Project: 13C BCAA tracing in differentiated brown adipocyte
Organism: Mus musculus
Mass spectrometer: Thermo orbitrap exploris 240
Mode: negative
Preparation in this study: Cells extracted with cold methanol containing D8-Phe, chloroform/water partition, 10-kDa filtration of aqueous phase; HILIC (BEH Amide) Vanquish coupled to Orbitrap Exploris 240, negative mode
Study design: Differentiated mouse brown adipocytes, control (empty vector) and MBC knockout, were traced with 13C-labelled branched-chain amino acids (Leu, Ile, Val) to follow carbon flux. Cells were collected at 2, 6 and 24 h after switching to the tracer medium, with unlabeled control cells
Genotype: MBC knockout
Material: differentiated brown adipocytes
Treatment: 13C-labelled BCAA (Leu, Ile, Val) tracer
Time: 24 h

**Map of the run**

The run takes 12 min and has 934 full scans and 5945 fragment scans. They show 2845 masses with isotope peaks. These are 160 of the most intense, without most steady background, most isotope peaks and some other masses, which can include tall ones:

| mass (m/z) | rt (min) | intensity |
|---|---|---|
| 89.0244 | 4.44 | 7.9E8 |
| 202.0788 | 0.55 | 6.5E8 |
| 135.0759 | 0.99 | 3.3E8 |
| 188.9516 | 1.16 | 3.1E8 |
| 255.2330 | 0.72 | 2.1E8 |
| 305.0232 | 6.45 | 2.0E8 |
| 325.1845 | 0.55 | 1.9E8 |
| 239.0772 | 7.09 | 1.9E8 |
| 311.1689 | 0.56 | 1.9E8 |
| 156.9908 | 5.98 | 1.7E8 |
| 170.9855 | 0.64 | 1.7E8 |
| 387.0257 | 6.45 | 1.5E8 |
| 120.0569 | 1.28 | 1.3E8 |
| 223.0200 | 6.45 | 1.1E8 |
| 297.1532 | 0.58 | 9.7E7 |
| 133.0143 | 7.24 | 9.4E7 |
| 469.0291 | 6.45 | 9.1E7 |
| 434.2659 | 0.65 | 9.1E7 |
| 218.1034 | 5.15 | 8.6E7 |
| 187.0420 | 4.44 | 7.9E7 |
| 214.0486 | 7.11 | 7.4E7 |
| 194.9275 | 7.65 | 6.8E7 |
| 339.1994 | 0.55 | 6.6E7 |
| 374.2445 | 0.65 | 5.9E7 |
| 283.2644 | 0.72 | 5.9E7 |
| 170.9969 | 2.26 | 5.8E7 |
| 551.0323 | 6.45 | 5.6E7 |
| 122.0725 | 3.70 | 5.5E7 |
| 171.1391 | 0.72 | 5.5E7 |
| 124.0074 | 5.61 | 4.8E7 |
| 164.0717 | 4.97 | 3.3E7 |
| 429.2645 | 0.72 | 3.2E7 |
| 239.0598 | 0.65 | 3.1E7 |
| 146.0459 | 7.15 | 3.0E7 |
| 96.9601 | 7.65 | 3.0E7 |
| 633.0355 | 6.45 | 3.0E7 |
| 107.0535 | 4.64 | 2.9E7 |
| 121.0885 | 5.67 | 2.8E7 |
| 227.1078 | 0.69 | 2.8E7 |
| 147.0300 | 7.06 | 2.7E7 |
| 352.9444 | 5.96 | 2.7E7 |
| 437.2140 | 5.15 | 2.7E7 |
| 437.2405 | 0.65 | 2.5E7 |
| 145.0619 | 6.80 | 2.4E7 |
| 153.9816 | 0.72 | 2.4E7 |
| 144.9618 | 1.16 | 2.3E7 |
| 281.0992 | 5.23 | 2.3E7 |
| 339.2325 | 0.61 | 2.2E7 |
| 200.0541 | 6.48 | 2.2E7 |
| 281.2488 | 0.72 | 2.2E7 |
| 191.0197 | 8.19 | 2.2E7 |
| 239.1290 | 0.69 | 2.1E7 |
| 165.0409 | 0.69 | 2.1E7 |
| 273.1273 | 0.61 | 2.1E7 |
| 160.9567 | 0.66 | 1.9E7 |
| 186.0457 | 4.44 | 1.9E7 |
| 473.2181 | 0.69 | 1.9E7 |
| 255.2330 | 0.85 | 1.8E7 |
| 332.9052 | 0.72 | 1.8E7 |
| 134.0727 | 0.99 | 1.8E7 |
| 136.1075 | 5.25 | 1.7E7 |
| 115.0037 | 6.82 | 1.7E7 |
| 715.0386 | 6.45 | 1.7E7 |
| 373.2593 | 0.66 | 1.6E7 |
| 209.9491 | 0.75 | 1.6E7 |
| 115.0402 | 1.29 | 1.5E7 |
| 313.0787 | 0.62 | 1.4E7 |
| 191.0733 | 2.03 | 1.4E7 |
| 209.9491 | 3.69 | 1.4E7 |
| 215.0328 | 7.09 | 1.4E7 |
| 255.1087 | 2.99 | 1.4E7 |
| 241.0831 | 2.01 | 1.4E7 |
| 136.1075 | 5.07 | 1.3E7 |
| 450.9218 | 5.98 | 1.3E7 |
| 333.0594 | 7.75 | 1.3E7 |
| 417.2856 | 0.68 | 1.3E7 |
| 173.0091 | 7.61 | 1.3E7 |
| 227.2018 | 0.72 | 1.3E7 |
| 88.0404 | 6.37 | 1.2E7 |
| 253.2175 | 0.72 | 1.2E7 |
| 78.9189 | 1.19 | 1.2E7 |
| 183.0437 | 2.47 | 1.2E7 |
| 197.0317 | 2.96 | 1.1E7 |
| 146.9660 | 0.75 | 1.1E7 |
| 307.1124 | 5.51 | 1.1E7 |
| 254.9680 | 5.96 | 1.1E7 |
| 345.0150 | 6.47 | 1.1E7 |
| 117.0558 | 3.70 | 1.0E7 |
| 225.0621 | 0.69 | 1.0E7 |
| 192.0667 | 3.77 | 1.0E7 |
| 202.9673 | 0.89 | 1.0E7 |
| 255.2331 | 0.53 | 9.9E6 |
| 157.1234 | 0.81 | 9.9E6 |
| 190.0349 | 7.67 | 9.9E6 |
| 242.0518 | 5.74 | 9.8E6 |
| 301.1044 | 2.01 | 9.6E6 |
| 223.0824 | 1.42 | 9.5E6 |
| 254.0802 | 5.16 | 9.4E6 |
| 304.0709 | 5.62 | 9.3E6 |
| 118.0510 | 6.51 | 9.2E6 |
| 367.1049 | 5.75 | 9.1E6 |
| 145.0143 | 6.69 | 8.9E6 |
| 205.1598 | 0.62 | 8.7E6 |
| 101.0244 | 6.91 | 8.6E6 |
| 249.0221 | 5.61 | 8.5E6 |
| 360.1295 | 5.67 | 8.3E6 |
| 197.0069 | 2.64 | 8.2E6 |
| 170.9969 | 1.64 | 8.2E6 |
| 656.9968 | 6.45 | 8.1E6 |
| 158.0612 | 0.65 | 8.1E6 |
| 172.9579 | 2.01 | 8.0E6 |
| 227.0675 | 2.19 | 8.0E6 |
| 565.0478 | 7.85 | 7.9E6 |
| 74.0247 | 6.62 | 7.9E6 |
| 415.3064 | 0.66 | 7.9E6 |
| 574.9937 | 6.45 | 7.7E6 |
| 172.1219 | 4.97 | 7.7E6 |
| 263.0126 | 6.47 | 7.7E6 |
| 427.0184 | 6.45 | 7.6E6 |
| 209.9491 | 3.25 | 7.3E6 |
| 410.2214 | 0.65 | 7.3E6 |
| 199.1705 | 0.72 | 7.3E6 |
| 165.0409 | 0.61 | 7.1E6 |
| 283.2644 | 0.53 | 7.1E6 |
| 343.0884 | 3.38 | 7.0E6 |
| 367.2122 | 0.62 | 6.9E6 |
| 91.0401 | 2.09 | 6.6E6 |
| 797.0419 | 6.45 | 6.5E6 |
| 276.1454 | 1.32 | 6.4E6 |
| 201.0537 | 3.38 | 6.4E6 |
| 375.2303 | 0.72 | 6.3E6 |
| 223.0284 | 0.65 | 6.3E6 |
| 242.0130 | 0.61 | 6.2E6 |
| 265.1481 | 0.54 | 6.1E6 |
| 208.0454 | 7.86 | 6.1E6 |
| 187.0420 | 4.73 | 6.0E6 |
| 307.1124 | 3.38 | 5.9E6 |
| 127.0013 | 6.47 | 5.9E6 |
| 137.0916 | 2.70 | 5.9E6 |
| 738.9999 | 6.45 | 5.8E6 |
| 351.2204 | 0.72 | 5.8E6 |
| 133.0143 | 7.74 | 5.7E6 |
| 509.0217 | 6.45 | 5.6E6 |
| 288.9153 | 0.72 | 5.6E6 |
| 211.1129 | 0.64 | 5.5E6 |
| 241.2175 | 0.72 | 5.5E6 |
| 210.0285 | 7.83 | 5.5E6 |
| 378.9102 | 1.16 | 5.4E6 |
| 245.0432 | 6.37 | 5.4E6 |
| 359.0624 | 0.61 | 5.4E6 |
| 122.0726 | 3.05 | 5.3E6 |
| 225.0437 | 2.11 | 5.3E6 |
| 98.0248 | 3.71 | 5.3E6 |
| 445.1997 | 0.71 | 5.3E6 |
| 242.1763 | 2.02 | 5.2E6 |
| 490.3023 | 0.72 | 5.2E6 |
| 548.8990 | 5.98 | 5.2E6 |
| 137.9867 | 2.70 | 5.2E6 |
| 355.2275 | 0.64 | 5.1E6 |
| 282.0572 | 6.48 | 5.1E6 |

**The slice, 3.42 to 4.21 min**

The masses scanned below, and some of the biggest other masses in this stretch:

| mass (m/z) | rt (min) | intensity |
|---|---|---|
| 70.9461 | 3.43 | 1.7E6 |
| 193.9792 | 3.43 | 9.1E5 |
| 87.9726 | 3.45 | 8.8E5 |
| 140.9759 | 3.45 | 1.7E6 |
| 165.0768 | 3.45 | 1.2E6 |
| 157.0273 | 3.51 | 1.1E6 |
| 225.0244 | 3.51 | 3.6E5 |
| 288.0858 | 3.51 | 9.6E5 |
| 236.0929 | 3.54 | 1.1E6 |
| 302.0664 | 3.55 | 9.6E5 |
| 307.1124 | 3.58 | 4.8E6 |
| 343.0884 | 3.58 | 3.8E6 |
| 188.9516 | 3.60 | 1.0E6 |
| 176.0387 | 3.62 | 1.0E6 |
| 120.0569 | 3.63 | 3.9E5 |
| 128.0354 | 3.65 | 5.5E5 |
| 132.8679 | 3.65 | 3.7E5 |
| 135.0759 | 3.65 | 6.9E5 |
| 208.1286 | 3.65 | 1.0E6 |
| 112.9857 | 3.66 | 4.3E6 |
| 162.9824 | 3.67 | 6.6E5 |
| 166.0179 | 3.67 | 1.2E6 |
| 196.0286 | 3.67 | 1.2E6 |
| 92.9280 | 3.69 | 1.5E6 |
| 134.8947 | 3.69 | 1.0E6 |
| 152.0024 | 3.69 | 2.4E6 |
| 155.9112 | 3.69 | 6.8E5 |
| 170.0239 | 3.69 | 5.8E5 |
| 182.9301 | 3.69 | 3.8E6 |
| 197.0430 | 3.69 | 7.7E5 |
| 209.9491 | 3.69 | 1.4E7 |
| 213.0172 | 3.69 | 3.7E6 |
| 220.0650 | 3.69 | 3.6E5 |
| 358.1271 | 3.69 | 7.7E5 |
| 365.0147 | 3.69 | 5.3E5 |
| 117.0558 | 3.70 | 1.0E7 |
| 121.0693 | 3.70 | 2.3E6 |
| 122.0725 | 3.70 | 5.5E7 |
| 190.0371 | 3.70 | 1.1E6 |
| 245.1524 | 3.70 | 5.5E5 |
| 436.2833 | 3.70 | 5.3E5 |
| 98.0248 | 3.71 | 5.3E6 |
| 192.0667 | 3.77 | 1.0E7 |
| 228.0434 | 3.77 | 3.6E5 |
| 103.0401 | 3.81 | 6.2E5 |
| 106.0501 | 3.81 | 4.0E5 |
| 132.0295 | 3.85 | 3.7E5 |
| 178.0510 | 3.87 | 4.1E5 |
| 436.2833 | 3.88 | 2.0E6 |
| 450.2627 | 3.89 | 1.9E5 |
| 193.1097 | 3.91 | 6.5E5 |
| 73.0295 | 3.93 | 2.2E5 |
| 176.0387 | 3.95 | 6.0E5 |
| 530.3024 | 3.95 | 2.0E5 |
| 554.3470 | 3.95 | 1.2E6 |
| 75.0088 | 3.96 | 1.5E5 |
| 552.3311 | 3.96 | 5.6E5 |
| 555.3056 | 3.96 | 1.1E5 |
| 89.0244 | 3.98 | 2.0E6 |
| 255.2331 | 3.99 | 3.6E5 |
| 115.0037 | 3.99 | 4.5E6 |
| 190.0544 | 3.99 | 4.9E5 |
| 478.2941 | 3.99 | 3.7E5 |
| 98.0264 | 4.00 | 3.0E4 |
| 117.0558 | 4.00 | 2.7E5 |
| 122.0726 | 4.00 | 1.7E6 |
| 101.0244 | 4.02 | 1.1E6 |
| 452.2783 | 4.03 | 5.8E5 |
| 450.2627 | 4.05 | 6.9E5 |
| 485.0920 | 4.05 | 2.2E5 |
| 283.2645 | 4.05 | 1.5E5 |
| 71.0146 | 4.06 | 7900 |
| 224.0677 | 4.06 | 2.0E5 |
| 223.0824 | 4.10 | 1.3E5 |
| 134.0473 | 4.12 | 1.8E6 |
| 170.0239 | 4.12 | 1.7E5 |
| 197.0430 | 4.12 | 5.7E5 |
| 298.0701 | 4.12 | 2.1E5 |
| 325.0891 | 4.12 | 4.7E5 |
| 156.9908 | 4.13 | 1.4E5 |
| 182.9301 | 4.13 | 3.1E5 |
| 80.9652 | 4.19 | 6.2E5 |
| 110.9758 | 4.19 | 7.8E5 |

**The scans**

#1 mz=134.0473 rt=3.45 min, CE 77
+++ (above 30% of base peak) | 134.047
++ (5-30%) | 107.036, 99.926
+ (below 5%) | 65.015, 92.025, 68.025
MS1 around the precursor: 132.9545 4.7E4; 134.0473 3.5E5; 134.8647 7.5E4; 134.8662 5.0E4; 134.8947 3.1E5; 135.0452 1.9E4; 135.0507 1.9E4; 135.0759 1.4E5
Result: [M-H]- of C5H5N5, probably Adenine, Nc1nc[nH]c2ncnc1-2. Confidence 0.75.
Chance of each structure for C5H5N5 [M-H]-:
- Adenine, Nc1nc[nH]c2ncnc1-2 75%
- none of these 25%
Fragment ions:
- 134.047 = C5H4N5- precursor
- 107.036 = C4H3N4- (loss of HCN)
- 92.025 = C4H2N3- (loss of CH2N2)
- 65.015 = C3HN2- (loss of C2H3N3)

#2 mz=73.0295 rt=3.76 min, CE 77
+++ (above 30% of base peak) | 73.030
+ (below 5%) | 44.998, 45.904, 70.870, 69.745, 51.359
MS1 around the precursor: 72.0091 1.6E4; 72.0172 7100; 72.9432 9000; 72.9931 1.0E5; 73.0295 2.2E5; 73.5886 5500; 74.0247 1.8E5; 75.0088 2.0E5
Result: Composition C3H5O2-; not identified further. Confidence 1.00.
Chance of each structure:
- propionate, CCC(=O)O as [M-H]- 10%
- Hydroxyacetone, CC(=O)CO as [M-H]- 5%
- Methyl acetate, COC(C)=O as [M-H]- 4%
- Glycerol, OCC(O)CO as [M-H-H2O]- 3%
- none of these 78%
Fragment ions:
- 73.030 = C3H5O2- precursor
- 44.998 = CHO2- (loss of C2H4)

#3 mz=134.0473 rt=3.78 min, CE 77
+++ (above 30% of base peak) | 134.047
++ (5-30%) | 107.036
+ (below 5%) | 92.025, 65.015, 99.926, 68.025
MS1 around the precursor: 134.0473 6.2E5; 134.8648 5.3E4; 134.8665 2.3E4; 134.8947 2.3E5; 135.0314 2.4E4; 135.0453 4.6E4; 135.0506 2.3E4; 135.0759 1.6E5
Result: Composition C5H4N5-; not identified further. Confidence 1.00.
Fragment ions:
- 134.047 = C5H4N5- precursor
- 107.036 = C4H3N4- (loss of HCN)
- 92.025 = C4H2N3- (loss of CH2N2)
- 65.015 = C3HN2- (loss of C2H3N3)

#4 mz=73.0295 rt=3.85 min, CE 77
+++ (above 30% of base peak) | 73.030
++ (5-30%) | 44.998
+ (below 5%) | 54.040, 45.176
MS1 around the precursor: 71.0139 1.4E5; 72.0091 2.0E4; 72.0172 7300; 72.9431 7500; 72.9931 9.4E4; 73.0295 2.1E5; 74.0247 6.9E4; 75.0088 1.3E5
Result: Composition C3H5O2-; not identified further. This scan alone may not settle the call. Confidence 0.98.
Chance of each structure for C3H6O2 [M-H]-:
- propionate, CCC(=O)O 26%
- none of these 74%
Fragment ions:
- 73.030 = C3H5O2- precursor
- 44.998 = CHO2- (loss of C2H4)

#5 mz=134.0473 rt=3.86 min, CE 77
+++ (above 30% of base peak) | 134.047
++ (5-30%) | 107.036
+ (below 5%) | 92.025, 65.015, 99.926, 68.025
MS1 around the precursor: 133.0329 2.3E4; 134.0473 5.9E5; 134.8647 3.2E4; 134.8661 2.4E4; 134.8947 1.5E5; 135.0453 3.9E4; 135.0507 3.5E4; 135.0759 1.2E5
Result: Composition C5H4N5-; not identified further. Confidence 1.00.
Fragment ions:
- 134.047 = C5H4N5- precursor
- 107.036 = C4H3N4- (loss of HCN)
- 92.025 = C4H2N3- (loss of CH2N2)
- 65.015 = C3HN2- (loss of C2H3N3)

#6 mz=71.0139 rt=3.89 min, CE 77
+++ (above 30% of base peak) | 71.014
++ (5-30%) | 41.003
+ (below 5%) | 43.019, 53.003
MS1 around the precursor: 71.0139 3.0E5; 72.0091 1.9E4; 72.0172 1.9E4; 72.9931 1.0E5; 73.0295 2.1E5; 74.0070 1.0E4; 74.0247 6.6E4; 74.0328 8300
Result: Composition C3H3O2-; not identified further. May be an in-source fragment. Confidence 1.00.
Fragment ions:
- 71.014 = C3H3O2- precursor
- 53.003 = C3HO- (loss of H2O)
- 43.019 = C2H3O- (loss of CO)
- 41.003 = C2HO- (loss of CH2O)

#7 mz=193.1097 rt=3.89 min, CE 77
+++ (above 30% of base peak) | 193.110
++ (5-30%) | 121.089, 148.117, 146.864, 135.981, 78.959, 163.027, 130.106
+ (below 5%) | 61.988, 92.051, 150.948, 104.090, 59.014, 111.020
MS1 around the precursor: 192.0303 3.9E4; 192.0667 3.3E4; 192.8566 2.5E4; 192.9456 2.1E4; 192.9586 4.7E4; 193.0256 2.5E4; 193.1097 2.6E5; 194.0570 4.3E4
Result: Small ions: 92.051 C6H6N-, 59.014 C2H3O2-.

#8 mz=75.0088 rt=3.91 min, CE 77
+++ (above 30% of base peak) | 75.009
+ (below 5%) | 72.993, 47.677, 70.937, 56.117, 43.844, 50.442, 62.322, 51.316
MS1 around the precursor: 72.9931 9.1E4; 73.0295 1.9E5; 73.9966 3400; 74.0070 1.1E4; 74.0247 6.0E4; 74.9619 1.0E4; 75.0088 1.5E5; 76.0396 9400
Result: Composition C2H3O3-; not identified further. This scan alone may not settle the call.

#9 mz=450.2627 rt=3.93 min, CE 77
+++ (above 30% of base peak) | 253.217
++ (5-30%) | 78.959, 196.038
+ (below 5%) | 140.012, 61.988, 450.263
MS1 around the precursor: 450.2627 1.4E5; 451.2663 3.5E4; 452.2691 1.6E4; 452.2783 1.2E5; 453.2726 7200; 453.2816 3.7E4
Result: LPE 16:1, C21H42NO7P, [M-H]-; lysophosphatidylethanolamine by its class-specific fragments.
Fragment ions:
- 450.263 = C21H41NO7P- precursor
- 253.217 = C16H29O2-
- 196.038 = C5H11NO5P-
- 78.959 = O3P-

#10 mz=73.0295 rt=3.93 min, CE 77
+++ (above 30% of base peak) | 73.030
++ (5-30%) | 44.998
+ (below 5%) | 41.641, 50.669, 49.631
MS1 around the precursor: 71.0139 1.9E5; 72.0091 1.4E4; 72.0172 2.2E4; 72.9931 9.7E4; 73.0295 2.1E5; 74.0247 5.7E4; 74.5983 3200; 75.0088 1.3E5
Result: Composition C3H5O2-; not identified further. This scan alone may not settle the call. Confidence 0.98.
Chance of each structure for C3H6O2 [M-H]-:
- propionate, CCC(=O)O 9%
- Hydroxyacetone, CC(=O)CO 5%
- Methyl acetate, COC(C)=O 3%
- none of these 83%
Fragment ions:
- 73.030 = C3H5O2- precursor
- 44.998 = CHO2- (loss of C2H4)

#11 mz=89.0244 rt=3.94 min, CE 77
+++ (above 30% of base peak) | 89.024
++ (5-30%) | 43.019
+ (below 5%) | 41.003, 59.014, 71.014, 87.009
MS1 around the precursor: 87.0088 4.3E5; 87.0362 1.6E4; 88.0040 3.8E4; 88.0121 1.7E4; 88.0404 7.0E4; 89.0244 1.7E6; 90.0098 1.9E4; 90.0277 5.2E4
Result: Composition C3H5O3-; not identified further. Confidence 1.00.
Fragment ions:
- 89.024 = C3H5O3- precursor
- 71.014 = C3H3O2- (loss of H2O)
- 59.014 = C2H3O2- (loss of CH2O)
- 43.019 = C2H3O- (loss of CH2O2)
- 41.003 = C2HO- (loss of CH4O2)

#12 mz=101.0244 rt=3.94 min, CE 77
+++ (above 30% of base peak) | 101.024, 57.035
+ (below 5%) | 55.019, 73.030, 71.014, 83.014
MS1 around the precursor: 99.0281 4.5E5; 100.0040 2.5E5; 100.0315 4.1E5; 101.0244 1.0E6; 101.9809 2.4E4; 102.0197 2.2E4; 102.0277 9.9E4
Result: Composition C4H5O3-; not identified further. Confidence 1.00.
Fragment ions:
- 101.024 = C4H5O3- precursor
- 73.030 = C3H5O2- (loss of CO)
- 71.014 = C3H3O2- (loss of CH2O)
- 57.035 = C3H5O- (loss of CO2)
- 55.019 = C3H3O- (loss of CH2O2)

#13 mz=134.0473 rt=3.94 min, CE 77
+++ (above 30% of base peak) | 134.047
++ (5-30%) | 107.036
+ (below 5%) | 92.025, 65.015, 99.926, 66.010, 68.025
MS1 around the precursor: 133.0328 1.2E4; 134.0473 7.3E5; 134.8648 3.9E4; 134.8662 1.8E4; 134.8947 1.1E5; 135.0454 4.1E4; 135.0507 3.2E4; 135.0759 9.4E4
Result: [M-H]-, C5H5N5, Nc1ncnc2nc[nH]c12, Adenine [level 2].
Fragment ions:
- 134.047 = C5H4N5- precursor
- 107.036 = C4H3N4- (loss of HCN)
- 92.025 = C4H2N3- (loss of CH2N2)
- 65.015 = C3HN2- (loss of C2H3N3)

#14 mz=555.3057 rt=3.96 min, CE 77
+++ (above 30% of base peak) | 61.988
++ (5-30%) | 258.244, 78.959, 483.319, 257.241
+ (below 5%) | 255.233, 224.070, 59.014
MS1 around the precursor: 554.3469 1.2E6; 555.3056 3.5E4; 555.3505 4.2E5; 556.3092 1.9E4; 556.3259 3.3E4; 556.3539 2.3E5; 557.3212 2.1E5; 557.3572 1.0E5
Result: Formula candidates: C24H48N2O10P- 0.13. The spectrum may be mixed.

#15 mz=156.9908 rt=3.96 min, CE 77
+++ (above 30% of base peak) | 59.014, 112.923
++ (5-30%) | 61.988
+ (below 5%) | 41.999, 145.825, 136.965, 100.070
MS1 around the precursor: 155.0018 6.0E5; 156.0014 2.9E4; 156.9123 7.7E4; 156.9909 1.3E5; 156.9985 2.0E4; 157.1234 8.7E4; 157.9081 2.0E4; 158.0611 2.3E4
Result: Precursor loses H3PO4 to 59.014. Small ions: 59.014 C2H3O2-. The spectrum may be mixed.

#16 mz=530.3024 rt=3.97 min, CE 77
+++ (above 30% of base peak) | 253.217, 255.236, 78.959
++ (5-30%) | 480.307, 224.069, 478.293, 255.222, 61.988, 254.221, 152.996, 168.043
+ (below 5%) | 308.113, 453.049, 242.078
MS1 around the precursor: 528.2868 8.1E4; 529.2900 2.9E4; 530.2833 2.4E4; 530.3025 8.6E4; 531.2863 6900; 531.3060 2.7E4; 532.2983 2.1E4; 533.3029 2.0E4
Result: Composition C24H50ClNO7P-; not identified further. Confidence 0.97. Class: Glycerophospholipids. This scan alone may not settle the call.
Fragment ions:
- 253.217 = C16H29O2-

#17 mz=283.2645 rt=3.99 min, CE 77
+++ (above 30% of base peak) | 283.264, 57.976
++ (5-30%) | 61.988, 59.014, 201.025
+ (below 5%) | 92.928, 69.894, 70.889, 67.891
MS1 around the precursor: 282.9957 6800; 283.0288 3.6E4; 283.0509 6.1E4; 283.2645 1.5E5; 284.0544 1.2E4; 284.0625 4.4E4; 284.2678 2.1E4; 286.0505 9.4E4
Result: Tentative composition C18H35O2-.

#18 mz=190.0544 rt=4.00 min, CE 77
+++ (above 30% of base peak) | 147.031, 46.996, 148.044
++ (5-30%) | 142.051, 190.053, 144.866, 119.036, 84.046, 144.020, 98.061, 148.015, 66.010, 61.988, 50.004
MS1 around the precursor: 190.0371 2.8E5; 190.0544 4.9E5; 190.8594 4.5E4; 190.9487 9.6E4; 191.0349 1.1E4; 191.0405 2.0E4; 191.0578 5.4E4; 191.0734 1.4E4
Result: Composition C7H12NO3S-; not identified further. Confidence 1.00. Class: Carboxylic acids and derivatives.
Fragment ions:
- 190.053 = C7H12NO3S- precursor
- 148.044 = C5H10NO2S- (loss of C2H2O)
- 142.051 = C6H8NO3- (loss of CH4S)
- 98.061 = C5H8NO- (loss of C2H4O2S)
- 84.046 = C4H6NO-
- 50.004 = C3N-
- 46.996 = CH3S-

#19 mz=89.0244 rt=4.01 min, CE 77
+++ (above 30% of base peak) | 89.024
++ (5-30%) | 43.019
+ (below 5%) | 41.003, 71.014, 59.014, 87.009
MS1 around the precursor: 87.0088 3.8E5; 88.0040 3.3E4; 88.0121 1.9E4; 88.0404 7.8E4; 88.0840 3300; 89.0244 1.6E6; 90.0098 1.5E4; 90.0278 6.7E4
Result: Composition C3H5O3-; not identified further. Confidence 1.00.
Fragment ions:
- 89.024 = C3H5O3- precursor
- 71.014 = C3H3O2- (loss of H2O)
- 59.014 = C2H3O2- (loss of CH2O)
- 43.019 = C2H3O- (loss of CH2O2)
- 41.003 = C2HO- (loss of CH4O2)

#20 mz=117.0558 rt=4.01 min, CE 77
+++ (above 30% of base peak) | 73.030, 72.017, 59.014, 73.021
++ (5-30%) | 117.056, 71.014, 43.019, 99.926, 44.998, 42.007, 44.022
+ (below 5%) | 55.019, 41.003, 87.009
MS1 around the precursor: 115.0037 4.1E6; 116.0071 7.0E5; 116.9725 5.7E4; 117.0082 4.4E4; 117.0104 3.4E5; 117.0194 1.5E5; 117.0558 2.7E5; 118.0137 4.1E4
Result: Composition C5H9O3-; not identified further. Confidence 1.00.
Fragment ions:
- 117.056 = C5H9O3- precursor
- 73.030 = C3H5O2- (loss of C2H4O)
- 71.014 = C3H3O2- (loss of C2H6O)
- 59.014 = C2H3O2- (loss of C3H6O)
- 55.019 = C3H3O- (loss of C2H6O2)
- 44.998 = CHO2- (loss of C4H8O)
- 43.019 = C2H3O- (loss of C3H6O2)
- 41.003 = C2HO- (loss of C3H8O2)

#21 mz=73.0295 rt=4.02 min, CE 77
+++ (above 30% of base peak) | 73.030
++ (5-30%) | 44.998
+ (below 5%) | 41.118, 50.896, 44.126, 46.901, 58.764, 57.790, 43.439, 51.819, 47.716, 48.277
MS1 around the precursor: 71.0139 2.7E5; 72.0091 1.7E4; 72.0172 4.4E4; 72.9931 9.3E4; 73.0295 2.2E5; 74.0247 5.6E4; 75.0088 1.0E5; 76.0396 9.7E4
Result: Composition C3H5O2-; not identified further.

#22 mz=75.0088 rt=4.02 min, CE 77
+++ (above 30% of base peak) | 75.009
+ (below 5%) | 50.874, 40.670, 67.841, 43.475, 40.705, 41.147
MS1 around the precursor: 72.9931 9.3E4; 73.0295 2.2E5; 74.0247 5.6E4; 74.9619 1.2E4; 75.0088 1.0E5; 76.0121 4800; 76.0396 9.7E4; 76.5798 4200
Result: Composition C2H3O3-; not identified further. This scan alone may not settle the call.

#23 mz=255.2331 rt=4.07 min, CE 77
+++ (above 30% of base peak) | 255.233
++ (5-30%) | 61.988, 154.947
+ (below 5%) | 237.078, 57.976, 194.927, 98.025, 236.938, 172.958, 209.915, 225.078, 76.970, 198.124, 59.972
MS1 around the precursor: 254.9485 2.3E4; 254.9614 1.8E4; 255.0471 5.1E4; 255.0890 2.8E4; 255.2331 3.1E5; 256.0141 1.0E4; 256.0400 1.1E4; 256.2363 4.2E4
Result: Tentative composition C16H31O2-. May be an in-source fragment.

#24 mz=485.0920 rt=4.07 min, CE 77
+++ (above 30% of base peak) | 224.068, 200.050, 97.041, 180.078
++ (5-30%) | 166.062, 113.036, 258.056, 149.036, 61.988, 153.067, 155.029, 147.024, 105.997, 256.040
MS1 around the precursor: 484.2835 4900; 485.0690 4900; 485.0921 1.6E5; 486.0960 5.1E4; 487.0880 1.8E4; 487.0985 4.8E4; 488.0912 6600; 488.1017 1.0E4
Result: Probably not a sample metabolite as such: magnesium adduct ion, MgC17H22N4O9Cl-. Confidence 0.55.

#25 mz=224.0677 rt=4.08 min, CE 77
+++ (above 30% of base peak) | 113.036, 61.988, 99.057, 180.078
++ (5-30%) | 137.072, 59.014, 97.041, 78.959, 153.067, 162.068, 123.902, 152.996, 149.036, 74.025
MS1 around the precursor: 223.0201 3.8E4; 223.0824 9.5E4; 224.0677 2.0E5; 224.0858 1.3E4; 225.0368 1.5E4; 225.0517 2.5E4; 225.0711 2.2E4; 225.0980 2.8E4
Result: Composition C9H10N3O4-; not identified further. Confidence 0.98. Class: Carboxylic acids and derivatives. This scan alone may not settle the call.
Fragment ions:
- 180.078 = C8H10N3O2- (loss of CO2)
- 162.068 = C8H8N3O- (loss of CH2O3)
- 153.067 = C7H9N2O2- (loss of C2HNO2)
- 149.036 = C7H5N2O2- (loss of C2H5NO2)
- 137.072 = C7H9N2O- (loss of C2HNO3)
- 113.036 = C4H5N2O2-
- 99.057 = C4H7N2O-
- 97.041 = C4H5N2O-
- 74.025 = C2H4NO2-
- 59.014 = C2H3O2-

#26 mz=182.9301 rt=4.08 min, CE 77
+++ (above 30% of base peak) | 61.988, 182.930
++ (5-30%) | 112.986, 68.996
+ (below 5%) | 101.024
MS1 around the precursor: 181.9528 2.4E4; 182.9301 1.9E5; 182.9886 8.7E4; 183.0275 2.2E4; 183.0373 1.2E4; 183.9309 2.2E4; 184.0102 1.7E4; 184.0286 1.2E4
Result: Likely inorganic or metal-containing ion. Confidence 0.80.

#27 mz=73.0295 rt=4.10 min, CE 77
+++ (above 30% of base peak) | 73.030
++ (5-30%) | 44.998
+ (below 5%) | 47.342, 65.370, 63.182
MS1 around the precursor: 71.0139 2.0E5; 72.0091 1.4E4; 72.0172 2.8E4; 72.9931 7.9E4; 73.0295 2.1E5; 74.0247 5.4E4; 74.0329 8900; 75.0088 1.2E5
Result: Composition C3H5O2-; not identified further. This scan alone may not settle the call. Confidence 0.98.
Chance of each structure for C3H6O2 [M-H]-:
- propionate, CCC(=O)O 11%
- Hydroxyacetone, CC(=O)CO 6%
- Methyl acetate, COC(C)=O 3%
- none of these 80%
Fragment ions:
- 73.030 = C3H5O2- precursor
- 44.998 = CHO2- (loss of C2H4)

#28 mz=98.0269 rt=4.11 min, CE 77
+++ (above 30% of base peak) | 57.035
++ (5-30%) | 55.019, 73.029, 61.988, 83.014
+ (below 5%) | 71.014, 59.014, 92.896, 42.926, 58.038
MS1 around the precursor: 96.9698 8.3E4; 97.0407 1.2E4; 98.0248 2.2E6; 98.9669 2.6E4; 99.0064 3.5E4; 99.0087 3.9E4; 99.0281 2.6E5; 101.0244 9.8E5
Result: No annotation.

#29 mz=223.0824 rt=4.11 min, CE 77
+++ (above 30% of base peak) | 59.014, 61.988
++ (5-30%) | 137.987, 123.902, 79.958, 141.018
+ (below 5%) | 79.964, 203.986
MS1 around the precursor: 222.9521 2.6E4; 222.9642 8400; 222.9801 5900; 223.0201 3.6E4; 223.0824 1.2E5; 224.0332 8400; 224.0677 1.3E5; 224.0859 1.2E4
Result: Tentative composition C8H15O7-. Much of the strong signal is not assigned to this ion.

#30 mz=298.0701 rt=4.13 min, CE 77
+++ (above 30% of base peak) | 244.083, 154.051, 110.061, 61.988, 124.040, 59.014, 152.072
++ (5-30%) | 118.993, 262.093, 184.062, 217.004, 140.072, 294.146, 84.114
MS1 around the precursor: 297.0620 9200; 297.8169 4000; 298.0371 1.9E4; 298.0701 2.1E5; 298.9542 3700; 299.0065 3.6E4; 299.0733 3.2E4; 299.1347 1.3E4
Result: Precursor loses HCl to 262.093. Small ions: 154.051 C7H8NO3-, 152.072 C8H10NO2-, 140.072 C7H10NO2-, 124.040 C6H6NO2-, 110.061 C6H8NO-, 59.014 C2H3O2-. Formula candidates: C10H17ClNO7- 0.41.

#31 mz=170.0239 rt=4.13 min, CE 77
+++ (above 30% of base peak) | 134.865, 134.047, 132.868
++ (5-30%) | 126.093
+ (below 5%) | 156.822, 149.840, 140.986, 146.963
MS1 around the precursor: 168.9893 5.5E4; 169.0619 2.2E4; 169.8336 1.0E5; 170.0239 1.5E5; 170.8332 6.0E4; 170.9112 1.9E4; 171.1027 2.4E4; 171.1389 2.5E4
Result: Ion C5H5ClN5-, likely [M+Cl]- of C5H5N5; structure open. Much of the strong signal is not assigned to this ion.

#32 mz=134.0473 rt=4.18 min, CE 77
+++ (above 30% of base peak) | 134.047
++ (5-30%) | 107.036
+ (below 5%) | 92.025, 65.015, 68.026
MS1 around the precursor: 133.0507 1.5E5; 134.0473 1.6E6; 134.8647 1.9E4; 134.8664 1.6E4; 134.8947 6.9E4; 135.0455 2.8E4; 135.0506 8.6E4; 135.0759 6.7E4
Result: [M-H]- of C5H5N5; probably Adenine, Nc1nc[nH]c2ncnc1-2 or a near isomer. Confidence 0.75.
Chance of each structure for C5H5N5 [M-H]-:
- Adenine, Nc1nc[nH]c2ncnc1-2 47%
- none of these 53%
Fragment ions:
- 134.047 = C5H4N5- precursor
- 107.036 = C4H3N4- (loss of HCN)
- 92.025 = C4H2N3- (loss of CH2N2)
- 65.015 = C3HN2- (loss of C2H3N3)

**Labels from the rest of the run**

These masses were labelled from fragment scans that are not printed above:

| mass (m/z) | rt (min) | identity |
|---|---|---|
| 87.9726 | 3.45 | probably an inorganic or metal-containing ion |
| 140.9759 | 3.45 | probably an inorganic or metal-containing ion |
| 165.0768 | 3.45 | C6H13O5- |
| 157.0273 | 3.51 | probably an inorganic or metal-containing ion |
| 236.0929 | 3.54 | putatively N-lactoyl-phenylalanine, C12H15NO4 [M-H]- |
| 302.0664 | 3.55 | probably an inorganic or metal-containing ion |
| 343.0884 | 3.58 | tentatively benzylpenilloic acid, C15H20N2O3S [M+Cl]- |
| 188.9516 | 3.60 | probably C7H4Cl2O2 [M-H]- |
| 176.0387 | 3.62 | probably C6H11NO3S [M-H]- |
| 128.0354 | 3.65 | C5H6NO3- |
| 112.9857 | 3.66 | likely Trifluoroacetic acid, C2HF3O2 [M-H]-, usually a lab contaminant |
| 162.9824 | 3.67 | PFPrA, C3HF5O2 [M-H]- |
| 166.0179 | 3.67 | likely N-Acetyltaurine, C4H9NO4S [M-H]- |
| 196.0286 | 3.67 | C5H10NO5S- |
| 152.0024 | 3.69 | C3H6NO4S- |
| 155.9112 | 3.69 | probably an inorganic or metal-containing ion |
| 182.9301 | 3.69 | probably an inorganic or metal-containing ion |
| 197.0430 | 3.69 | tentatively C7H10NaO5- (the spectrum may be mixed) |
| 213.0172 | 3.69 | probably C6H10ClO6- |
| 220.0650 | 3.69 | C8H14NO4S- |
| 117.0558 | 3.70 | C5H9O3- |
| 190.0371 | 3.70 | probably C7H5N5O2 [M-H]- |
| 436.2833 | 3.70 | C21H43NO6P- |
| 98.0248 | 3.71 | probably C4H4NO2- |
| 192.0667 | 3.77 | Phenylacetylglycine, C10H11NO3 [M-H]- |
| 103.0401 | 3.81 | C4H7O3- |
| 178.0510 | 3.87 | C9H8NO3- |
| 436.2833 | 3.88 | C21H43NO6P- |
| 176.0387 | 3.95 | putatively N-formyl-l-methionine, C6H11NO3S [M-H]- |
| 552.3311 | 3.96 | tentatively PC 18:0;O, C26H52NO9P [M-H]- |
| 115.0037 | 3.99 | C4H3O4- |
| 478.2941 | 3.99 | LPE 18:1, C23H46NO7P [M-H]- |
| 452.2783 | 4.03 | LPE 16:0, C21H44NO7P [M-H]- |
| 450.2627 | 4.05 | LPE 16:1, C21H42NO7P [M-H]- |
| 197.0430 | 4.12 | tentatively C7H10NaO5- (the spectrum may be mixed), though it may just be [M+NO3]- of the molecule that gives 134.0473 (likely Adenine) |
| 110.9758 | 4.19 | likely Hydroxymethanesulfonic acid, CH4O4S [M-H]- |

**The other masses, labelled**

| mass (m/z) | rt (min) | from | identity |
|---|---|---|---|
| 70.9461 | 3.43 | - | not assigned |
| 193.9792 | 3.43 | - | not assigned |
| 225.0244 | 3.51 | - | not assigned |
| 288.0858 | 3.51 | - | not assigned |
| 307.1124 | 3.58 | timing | probably [M-H]- of the molecule that gives 343.0884 (tentatively benzylpenilloic acid) |
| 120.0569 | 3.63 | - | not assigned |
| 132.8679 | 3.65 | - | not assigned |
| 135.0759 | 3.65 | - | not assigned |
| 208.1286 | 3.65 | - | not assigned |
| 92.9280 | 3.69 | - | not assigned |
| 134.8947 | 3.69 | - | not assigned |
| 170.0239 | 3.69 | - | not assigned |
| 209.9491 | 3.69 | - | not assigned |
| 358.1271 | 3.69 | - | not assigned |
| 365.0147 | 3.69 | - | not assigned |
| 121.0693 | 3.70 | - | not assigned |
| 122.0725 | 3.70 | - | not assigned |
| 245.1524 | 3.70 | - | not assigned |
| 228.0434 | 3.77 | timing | probably [M+Cl]- of the molecule that gives 192.0667 (Phenylacetylglycine) |
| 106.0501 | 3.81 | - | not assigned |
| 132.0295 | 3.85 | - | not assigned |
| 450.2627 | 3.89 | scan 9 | LPE 16:1, C21H42NO7P [M-H]- |
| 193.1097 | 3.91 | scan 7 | not assigned |
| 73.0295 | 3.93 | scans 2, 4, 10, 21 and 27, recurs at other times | C3H5O2- (perhaps background, or a peak's tail) |
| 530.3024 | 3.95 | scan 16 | probably C24H50ClNO7P- |
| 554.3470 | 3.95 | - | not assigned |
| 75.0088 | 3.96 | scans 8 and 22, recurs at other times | probably C2H3O3- (perhaps background, or a peak's tail) |
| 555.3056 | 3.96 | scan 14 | not assigned |
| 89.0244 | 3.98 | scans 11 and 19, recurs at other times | C3H5O3- (perhaps background, or a peak's tail) |
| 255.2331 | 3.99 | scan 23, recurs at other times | tentatively C16H31O2- (perhaps background, or a peak's tail) |
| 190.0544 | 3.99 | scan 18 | C7H12NO3S- |
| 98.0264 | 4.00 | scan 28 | not assigned |
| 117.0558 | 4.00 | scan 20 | C5H9O3- |
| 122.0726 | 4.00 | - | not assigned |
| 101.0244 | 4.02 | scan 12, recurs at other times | C4H5O3- (perhaps background, or a peak's tail) |
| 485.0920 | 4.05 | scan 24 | probably a magnesium adduct ion |
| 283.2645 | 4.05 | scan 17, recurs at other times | tentatively C18H35O2- (perhaps background, or a peak's tail) |
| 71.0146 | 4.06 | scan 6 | C3H3O2- |
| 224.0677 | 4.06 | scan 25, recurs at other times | probably C9H10N3O4- (perhaps background, or a peak's tail) |
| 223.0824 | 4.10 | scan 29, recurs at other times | tentatively C8H15O7- (the spectrum may be mixed) (perhaps background, or a peak's tail) |
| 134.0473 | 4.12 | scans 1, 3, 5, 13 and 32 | likely Adenine, C5H5N5 [M-H]- |
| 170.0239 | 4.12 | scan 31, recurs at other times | probably C5H5N5 [M+Cl]- (the spectrum may be mixed) (perhaps background, or a peak's tail) |
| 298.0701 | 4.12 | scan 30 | not assigned |
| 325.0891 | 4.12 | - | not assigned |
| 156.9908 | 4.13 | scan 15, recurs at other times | not assigned (perhaps background, or a peak's tail) |
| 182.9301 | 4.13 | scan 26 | probably an inorganic or metal-containing ion |
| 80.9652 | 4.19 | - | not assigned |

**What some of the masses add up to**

- At 3.58 min, 2 masses probably come from one molecule, tentatively benzylpenilloic acid (C15H20N2O3S): 343.0884 [M+Cl]- and 307.1124 [M-H]-.
- At 3.77 min, 2 masses probably come from one molecule, Phenylacetylglycine (C10H11NO3): 192.0667 [M-H]- and 228.0434 [M+Cl]-.